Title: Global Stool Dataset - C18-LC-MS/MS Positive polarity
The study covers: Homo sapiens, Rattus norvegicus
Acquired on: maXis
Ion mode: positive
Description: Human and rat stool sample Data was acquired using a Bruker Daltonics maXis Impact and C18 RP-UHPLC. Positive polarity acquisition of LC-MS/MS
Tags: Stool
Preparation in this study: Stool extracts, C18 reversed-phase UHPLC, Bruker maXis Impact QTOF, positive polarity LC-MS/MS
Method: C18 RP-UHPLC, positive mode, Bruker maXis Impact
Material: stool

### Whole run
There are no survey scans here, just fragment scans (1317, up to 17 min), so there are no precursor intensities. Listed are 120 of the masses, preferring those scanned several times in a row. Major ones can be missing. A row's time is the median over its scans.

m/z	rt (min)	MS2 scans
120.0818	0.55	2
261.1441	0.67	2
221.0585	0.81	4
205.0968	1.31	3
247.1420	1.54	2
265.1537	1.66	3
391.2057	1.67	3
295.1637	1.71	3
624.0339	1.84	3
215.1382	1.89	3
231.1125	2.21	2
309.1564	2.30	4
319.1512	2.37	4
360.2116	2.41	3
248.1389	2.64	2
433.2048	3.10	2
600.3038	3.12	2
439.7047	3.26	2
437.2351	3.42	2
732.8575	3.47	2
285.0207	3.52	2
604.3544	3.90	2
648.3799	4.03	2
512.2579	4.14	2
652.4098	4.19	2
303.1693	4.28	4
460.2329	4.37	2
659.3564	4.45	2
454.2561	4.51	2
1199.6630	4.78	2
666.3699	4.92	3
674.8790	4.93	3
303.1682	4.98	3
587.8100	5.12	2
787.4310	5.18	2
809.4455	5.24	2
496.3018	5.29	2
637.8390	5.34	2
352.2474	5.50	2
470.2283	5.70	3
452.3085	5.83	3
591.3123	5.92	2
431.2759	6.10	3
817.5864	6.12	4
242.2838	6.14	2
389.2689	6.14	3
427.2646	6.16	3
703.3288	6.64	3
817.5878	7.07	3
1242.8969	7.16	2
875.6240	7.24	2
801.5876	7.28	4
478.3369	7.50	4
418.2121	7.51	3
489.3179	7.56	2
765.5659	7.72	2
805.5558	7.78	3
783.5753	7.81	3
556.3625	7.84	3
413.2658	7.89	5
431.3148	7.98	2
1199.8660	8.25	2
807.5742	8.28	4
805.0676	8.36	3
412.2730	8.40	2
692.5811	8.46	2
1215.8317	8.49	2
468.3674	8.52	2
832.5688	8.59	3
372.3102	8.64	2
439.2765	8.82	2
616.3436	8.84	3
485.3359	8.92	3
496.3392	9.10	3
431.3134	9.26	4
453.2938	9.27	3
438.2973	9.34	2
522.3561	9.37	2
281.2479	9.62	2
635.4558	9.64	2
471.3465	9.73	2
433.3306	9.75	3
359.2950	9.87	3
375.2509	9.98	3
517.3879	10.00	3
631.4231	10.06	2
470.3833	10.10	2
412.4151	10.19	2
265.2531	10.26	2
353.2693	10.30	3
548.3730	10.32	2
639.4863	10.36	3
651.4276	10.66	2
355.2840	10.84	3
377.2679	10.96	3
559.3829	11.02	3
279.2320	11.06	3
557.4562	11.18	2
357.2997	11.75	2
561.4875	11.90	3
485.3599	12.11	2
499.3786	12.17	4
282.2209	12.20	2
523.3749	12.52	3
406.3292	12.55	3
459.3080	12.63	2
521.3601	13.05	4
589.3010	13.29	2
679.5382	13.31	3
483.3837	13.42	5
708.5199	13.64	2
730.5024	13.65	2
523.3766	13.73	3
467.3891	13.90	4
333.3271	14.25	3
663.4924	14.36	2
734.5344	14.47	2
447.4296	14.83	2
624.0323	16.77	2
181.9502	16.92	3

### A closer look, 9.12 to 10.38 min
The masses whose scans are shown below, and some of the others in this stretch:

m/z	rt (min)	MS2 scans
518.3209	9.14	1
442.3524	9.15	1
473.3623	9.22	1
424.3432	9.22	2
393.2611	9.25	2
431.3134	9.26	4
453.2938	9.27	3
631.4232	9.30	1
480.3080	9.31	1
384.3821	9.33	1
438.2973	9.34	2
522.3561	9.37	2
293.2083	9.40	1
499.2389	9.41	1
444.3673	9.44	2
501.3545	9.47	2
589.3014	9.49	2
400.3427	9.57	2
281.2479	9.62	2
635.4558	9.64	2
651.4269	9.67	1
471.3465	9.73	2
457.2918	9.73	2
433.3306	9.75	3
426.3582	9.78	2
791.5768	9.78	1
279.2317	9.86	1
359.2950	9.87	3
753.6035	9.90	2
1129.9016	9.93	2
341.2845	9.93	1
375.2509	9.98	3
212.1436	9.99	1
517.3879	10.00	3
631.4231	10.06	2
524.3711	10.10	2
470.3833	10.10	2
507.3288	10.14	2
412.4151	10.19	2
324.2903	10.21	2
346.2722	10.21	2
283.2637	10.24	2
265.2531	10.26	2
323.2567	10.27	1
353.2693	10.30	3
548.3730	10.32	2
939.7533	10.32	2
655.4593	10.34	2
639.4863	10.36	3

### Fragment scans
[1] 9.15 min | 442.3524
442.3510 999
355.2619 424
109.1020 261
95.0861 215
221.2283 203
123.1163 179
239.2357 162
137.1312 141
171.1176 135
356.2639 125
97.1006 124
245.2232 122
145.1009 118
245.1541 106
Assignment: Fragments with one fitting formula: 145.1009 C11H13+, 137.1312 C10H17+, 123.1163 C9H15+, 97.1006 C7H13+, 95.0861 C7H11+. No formula scored well. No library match.

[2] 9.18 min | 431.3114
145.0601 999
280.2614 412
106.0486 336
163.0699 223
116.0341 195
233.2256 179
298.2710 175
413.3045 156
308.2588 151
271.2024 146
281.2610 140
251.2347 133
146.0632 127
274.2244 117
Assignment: [M+H]+ of C22H42N2O6; a weak lead is N-3-hydroxy-13-methyl-hexadecanoyl glycyl-serine, CC(C)CCCCCCCCCCCC(O)CC(=O)NCC(=O)NC(CO)C(=O)O or something close to it. Likely class: Carboxylic acids and derivatives.
Peaks:
  m/z 308.2588 C19H34NO2+
  m/z 280.2614 C18H34NO+
  m/z 271.2024 C14H27N2O3+
  m/z 233.2256 C17H29+
  m/z 163.0699 C5H11N2O4+
  m/z 145.0601 C5H9N2O3+
  m/z 116.0341 C4H6NO3+

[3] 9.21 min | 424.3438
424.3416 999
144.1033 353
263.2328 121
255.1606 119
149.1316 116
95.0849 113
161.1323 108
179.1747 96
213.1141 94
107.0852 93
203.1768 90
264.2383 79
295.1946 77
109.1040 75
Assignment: Ion formula probably C25H46NO4+. A better scan would help confirm this.

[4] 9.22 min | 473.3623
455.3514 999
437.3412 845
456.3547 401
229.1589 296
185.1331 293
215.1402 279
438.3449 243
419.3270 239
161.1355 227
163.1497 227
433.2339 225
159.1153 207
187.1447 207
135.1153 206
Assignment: Ion formula C30H49O4+; adduct and structure open.

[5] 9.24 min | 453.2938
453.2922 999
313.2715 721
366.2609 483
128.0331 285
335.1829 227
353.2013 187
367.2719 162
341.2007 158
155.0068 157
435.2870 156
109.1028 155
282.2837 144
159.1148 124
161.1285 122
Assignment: Appears at about the same time as scan 2, and together they fit one molecule, C22H42N2O6, as [M+H]+ there and [M+Na]+ here. So this ion is probably C22H42N2NaO6+.

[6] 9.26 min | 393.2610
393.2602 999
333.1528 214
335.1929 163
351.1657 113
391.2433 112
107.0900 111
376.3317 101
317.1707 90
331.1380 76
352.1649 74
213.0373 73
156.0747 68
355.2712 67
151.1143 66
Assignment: No formula scored well. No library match.

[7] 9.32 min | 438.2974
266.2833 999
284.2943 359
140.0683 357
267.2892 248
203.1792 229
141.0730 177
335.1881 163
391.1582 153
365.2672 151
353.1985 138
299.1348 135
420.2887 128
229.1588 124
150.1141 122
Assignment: Ion formula probably C21H45NO6P+.
Peaks:
  m/z 284.2943 C18H38NO+
  m/z 266.2833 C18H36N+
  m/z 229.1588 C16H21O+
  m/z 203.1792 C15H23+
Candidates for C21H44NO6P [M+H]+, with the chance of each:
  CCCCCCCCCCCCCCCC(O)C(COP(=O)(O)OC)NC(C)=O, p=20%
  something else, p=80%

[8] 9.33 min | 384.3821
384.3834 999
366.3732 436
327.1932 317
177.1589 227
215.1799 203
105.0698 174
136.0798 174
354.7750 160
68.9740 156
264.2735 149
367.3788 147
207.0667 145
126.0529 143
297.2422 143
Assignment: Ion formula probably C24H50NO2+. Much of the strong signal is not assigned to this ion.

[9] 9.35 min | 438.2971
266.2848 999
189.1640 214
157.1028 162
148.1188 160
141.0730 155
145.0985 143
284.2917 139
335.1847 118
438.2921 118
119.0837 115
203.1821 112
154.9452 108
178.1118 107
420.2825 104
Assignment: Ion formula probably C21H45NO6P+.
Peaks:
  m/z 438.2921 precursor
  m/z 266.2848 C18H36N+
  m/z 189.1640 C14H21+
Candidates for C21H44NO6P [M+H]+, with the chance of each:
  CCCCCCCCCCCCCCCC(O)C(COP(=O)(O)OC)NC(C)=O, p=37%
  something else, p=63%

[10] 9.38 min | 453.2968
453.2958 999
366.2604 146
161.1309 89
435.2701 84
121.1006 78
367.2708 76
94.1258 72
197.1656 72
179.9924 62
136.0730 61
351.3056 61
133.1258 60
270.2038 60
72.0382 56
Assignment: Elutes with scan 2, and together they fit one molecule, C22H42N2O6, as [M+H]+ there and [M+Na]+ here. From this scan alone: Ion formula probably C27H42NaO4+. Another ion of the same compound would help confirm this.

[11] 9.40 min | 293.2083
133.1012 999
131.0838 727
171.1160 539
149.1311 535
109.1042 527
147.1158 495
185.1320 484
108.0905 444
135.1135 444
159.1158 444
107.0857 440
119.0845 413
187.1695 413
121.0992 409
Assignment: Fragments with one fitting formula: 159.1158 C12H15+, 147.1158 C11H15+, 119.0845 C9H11+. No formula scored well. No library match.

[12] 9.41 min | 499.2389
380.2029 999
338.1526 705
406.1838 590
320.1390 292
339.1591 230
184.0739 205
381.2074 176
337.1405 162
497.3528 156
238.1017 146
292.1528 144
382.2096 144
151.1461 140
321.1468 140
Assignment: C31H32FN2O3+; most likely C31H31FN2O3 as [M+H]+. No structure assigned. Likely class: Pyrroles.
Peaks:
  m/z 406.1838 C28H23FN2+•
  m/z 380.2029 C24H27FNO2+
  m/z 339.1591 C24H21NO+•
  m/z 321.1468 C21H21O3+
  m/z 320.1390 C21H20O3+•
  m/z 238.1017 C16H13FN+
Candidates for C31H31FN2O3 [M+H]+, with the chance of each:
  CC(C)c1c(C(=O)Nc2ccccc2)c(-c2ccccc2)c(-c2ccc(F)cc2)n1CCC1OCCO1, p=23%
  CC(C)c1c(C(=O)Nc2ccccc2)c(-c2ccccc2)c(-c2ccc(F)cc2)n1CCCCC(=O)O, p=16%
  CCOC(=O)CCn1c(-c2ccc(F)cc2)c(-c2ccccc2)c(C(=O)Nc2ccccc2)c1C(C)C, p=7%
  something else, p=54%

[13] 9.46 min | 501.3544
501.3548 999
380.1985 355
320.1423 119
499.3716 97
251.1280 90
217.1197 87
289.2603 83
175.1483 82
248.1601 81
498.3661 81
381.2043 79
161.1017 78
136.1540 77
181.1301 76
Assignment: No formula scored well. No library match.

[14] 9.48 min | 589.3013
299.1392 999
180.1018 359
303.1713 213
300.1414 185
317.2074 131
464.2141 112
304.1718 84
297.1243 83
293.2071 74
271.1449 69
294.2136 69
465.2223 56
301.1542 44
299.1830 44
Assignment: [M+H]+ of C33H40N4O6; a weak lead is C=CC1=C(C)C(Cc2[nH]c(Cc3[nH]c(C=C4NC(=O)C(C)=C4CC)c(C)c3CCC(=O)O)c(CCC(=O)O)c2C)NC1=O or something close to it. Likely class: Tetrapyrroles and derivatives.
Peaks:
  m/z 464.2141 C26H30N3O5+
  m/z 317.2074 C15H29N2O5+
  m/z 303.1713 C20H21N3+•
  m/z 301.1542 C17H21N2O3+
  m/z 299.1392 C17H19N2O3+
  m/z 297.1243 C17H17N2O3+
  m/z 293.2071 C13H29N2O5+
  m/z 271.1449 C16H19N2O2+
  m/z 180.1018 C10H14NO2+

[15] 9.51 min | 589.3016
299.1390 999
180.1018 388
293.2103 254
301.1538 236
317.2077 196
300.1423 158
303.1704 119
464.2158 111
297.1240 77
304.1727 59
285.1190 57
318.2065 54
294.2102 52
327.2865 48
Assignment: [M+H]+ of C33H40N4O6; a weak lead is C=CC1=C(C)C(Cc2[nH]c(Cc3[nH]c(C=C4NC(=O)C(C)=C4CC)c(C)c3CCC(=O)O)c(CCC(=O)O)c2C)NC1=O or something close to it. Likely class: Tetrapyrroles and derivatives.
Peaks:
  m/z 464.2158 C26H30N3O5+
  m/z 318.2065 C19H28NO3+
  m/z 317.2077 C15H29N2O5+
  m/z 303.1704 C17H23N2O3+
  m/z 301.1538 C17H21N2O3+
  m/z 299.1390 C17H19N2O3+
  m/z 297.1240 C17H17N2O3+
  m/z 293.2103 C18H29O3+
  m/z 285.1190 C11H17N4O5+
  m/z 180.1018 C10H14NO2+

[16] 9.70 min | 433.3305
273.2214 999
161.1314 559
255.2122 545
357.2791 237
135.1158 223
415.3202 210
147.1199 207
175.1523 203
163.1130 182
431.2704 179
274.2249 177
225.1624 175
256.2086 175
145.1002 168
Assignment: Ion formula C27H45O4+; adduct and structure open.

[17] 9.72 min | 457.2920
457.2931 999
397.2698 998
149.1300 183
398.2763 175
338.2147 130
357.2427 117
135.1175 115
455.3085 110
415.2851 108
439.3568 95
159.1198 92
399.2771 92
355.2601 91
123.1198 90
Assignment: Ion formula probably C26H42NaO5+.
Peaks:
  m/z 457.2931 precursor
  m/z 415.2851 C26H39O4+
  m/z 398.2763 C24H39NaO3+•
  m/z 397.2698 C24H38NaO3+ (C2H4O2 lost)
  m/z 357.2427 C23H33O3+
  m/z 355.2601 C22H36NaO2+

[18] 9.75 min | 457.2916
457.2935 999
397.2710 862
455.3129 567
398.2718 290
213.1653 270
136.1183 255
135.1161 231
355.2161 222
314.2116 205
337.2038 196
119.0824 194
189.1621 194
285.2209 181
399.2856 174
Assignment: Ion formula probably C26H42NaO5+.

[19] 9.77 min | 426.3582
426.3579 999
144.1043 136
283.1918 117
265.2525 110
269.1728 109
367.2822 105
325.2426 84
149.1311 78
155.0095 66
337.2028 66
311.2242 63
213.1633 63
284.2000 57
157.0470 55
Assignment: Ion formula C25H48NO4+; adduct and structure open. A better scan would help confirm this.

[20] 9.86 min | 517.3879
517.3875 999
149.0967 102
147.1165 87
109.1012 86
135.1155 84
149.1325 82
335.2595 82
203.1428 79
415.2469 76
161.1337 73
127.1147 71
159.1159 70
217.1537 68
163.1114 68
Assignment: Ion formula probably C32H53O5+.
Peaks:
  m/z 517.3875 precursor
  m/z 203.1428 C14H19O+
  m/z 163.1114 C11H15O+
  m/z 159.1159 C12H15+
  m/z 149.1325 C11H17+
  m/z 149.0967 C10H13O+
  m/z 147.1165 C11H15+
  m/z 135.1155 C10H15+
  m/z 109.1012 C8H13+

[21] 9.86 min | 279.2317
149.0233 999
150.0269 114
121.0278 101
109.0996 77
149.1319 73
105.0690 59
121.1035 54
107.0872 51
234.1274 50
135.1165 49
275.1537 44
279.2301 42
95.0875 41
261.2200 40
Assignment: Ion formula C18H31O2+; adduct and structure open. A better scan would help confirm this. Much of the strong signal is not assigned to this ion.

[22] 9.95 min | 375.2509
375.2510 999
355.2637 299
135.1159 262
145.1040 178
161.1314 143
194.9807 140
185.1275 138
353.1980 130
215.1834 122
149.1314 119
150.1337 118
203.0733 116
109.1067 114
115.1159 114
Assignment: Ion formula probably C23H35O4+. A better scan would help confirm this. Much of the strong signal is not assigned to this ion.

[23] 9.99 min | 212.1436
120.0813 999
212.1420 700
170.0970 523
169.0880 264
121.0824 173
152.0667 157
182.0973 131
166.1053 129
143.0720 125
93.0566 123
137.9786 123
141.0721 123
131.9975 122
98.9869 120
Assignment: Ion formula probably C15H18N+.

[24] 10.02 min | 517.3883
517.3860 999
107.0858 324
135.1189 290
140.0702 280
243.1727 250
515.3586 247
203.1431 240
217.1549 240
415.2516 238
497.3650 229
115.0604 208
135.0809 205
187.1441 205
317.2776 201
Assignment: Ion formula probably C32H53O5+. Much of the strong signal is not assigned to this ion.

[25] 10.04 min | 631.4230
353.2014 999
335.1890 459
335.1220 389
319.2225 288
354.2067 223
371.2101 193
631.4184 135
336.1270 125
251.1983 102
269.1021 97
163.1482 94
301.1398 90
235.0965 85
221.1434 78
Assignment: Fragments with one fitting formula: 163.1482 C12H19+. No formula scored well. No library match.

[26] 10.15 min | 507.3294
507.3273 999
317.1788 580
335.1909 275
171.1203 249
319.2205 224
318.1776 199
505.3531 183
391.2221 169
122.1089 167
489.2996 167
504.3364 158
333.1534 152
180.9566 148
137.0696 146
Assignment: No formula scored well. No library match.

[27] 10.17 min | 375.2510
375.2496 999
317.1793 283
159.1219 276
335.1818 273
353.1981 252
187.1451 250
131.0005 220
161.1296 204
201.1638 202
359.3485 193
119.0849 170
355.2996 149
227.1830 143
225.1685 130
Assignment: Ion formula probably C23H35O4+. A better scan would help confirm this. Much of the strong signal is not assigned to this ion.

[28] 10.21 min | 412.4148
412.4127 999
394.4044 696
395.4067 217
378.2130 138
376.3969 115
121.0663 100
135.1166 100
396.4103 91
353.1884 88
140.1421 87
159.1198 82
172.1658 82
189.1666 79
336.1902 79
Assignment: Ion formula C26H54NO2+; adduct and structure open.

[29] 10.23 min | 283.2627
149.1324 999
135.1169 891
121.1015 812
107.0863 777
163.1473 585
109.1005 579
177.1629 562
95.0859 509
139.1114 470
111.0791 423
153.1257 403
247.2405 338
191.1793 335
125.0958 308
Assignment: C18H35O2+; most likely C18H34O2 as [M+H]+. No structure assigned. Likely class: Fatty Acyls.
Peaks:
  m/z 247.2405 C18H31+ (2 H2O lost)
  m/z 149.1324 C11H17+
  m/z 139.1114 C9H15O+
  m/z 135.1169 C10H15+
  m/z 125.0958 C8H13O+
  m/z 121.1015 C9H13+
  m/z 109.1005 C8H13+
  m/z 95.0859 C7H11+

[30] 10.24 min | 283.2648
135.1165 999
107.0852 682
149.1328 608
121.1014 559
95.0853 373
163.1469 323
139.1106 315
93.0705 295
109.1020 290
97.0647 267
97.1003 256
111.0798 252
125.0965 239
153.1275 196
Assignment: Fragments with one fitting formula: 153.1275 C10H17O+, 125.0965 C8H13O+, 97.0647 C6H9O+, 95.0853 C7H11+. No formula scored well. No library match.

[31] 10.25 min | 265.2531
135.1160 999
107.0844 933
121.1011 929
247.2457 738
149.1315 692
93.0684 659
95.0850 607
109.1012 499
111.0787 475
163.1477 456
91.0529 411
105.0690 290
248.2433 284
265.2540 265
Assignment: Elutes with scan 29, and the two masses fit one molecule, C18H34O2, as [M+H]+ there and [M+H-H2O]+ here. So this ion is probably C18H33O+.
Peaks:
  m/z 265.2540 precursor
  m/z 163.1477 C12H19+
  m/z 149.1315 C11H17+
  m/z 135.1160 C10H15+
  m/z 121.1011 C9H13+
  m/z 109.1012 C8H13+
  m/z 107.0844 C8H11+
  m/z 105.0690 C8H9+
  m/z 95.0850 C7H11+

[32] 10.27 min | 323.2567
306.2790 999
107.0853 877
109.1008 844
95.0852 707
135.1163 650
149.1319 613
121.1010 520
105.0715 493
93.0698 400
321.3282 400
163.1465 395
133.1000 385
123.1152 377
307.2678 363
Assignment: Ion formula C20H35O3+; adduct and structure open.
Peaks:
  m/z 149.1319 C11H17+
  m/z 135.1163 C10H15+
  m/z 133.1000 C10H13+
  m/z 121.1010 C9H13+
  m/z 109.1008 C8H13+
  m/z 107.0853 C8H11+
  m/z 95.0852 C7H11+
  m/z 93.0698 C7H9+

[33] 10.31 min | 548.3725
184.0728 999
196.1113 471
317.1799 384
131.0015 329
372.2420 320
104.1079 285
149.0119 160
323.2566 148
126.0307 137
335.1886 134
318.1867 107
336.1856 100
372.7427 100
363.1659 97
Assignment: [M+H]+ of LPC 20:2, C28H54NO7P (rule-based lipid annotation). Double-bond position and branching are not determined.
Peaks:
  m/z 323.2566 C20H35O3+
  m/z 196.1113 C14H14N+
  m/z 184.0728 C5H15NO4P+
  m/z 126.0307 C2H9NO3P+

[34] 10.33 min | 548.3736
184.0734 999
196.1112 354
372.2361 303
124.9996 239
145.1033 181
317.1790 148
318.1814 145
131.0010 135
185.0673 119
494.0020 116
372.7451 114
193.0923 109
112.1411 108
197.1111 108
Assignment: No formula scored well. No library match.

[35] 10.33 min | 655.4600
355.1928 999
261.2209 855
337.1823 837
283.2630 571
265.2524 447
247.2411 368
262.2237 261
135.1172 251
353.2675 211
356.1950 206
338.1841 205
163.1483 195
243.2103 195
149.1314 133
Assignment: Fragments with one fitting formula: 163.1483 C12H19+, 149.1314 C11H17+, 135.1172 C10H15+. No formula scored well. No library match.

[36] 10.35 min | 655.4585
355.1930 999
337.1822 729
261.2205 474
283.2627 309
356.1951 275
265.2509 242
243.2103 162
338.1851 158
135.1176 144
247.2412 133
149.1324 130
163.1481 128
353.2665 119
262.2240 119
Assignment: Fragments with one fitting formula: 163.1481 C12H19+, 149.1324 C11H17+. No formula scored well. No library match.

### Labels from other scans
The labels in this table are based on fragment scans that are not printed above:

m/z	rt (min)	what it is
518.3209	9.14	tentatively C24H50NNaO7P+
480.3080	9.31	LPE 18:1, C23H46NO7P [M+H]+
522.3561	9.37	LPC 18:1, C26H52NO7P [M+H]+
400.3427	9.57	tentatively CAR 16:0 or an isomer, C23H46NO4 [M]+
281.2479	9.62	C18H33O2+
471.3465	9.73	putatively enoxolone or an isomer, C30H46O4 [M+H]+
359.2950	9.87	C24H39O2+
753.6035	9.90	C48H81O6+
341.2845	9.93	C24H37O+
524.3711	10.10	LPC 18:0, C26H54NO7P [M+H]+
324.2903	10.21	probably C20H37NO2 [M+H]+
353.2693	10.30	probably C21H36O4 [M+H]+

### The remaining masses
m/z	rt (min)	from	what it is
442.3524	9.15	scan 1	unassigned
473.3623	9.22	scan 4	probably C30H49O4+
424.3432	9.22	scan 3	tentatively C25H46NO4+
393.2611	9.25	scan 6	unassigned
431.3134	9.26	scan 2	tentatively N-3-hydroxy-13-methyl-hexadecanoyl glycyl-serine or an isomer, C22H42N2O6 [M+H]+
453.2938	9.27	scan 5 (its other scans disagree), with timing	probably [M+Na]+ of the molecule that gives 431.3134 (C22H42N2O6)
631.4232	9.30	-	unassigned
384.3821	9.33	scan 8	tentatively C24H50NO2+ (the spectrum may be mixed)
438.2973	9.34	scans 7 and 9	tentatively C21H45NO6P+
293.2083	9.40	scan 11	unassigned
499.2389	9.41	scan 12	probably C31H31FN2O3 [M+H]+
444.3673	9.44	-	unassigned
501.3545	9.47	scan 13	unassigned
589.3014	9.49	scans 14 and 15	tentatively C=CC1=C(C)C(Cc2[nH]c(Cc3[nH]c(C=C4NC(=O)C(C)=C4CC)c(C)c3CCC(=O)O)c(CCC(=O)O)c2C)NC1=O or an isomer, C33H40N4O6 [M+H]+
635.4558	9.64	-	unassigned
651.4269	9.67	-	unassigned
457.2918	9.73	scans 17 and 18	tentatively C26H42NaO5+
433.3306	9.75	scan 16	probably C27H45O4+
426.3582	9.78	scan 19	probably C25H48NO4+
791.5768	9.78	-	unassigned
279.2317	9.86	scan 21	probably C18H31O2+ (the spectrum may be mixed)
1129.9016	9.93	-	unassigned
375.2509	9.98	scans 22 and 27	tentatively C23H35O4+ (the spectrum may be mixed)
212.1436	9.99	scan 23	tentatively C15H18N+
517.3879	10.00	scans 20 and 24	tentatively C32H53O5+
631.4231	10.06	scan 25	unassigned
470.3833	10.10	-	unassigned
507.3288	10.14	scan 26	unassigned
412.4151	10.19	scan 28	probably C26H54NO2+
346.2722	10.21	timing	probably [M+Na]+ of the molecule that gives 324.2903 (C20H37NO2)
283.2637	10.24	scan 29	probably C18H34O2 [M+H]+
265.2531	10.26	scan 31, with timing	probably [M+H-H2O]+ of the molecule that gives 283.2637 (C18H34O2)
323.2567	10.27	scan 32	C20H35O3+
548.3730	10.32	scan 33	LPC 20:2, C28H54NO7P [M+H]+
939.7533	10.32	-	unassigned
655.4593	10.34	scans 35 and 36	unassigned
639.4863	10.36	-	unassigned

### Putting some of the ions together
- At 9.26 min, 2 masses probably come from one molecule, tentatively N-3-hydroxy-13-methyl-hexadecanoyl glycyl-serine or an isomer (C22H42N2O6): 431.3134 [M+H]+ and 453.2938 [M+Na]+.
- At 10.21 min, 2 masses probably come from one molecule, C20H37NO2: 324.2903 [M+H]+ and 346.2722 [M+Na]+.
- At 10.24 min, 2 masses probably come from one molecule, C18H34O2: 283.2637 [M+H]+ and 265.2531 [M+H-H2O]+.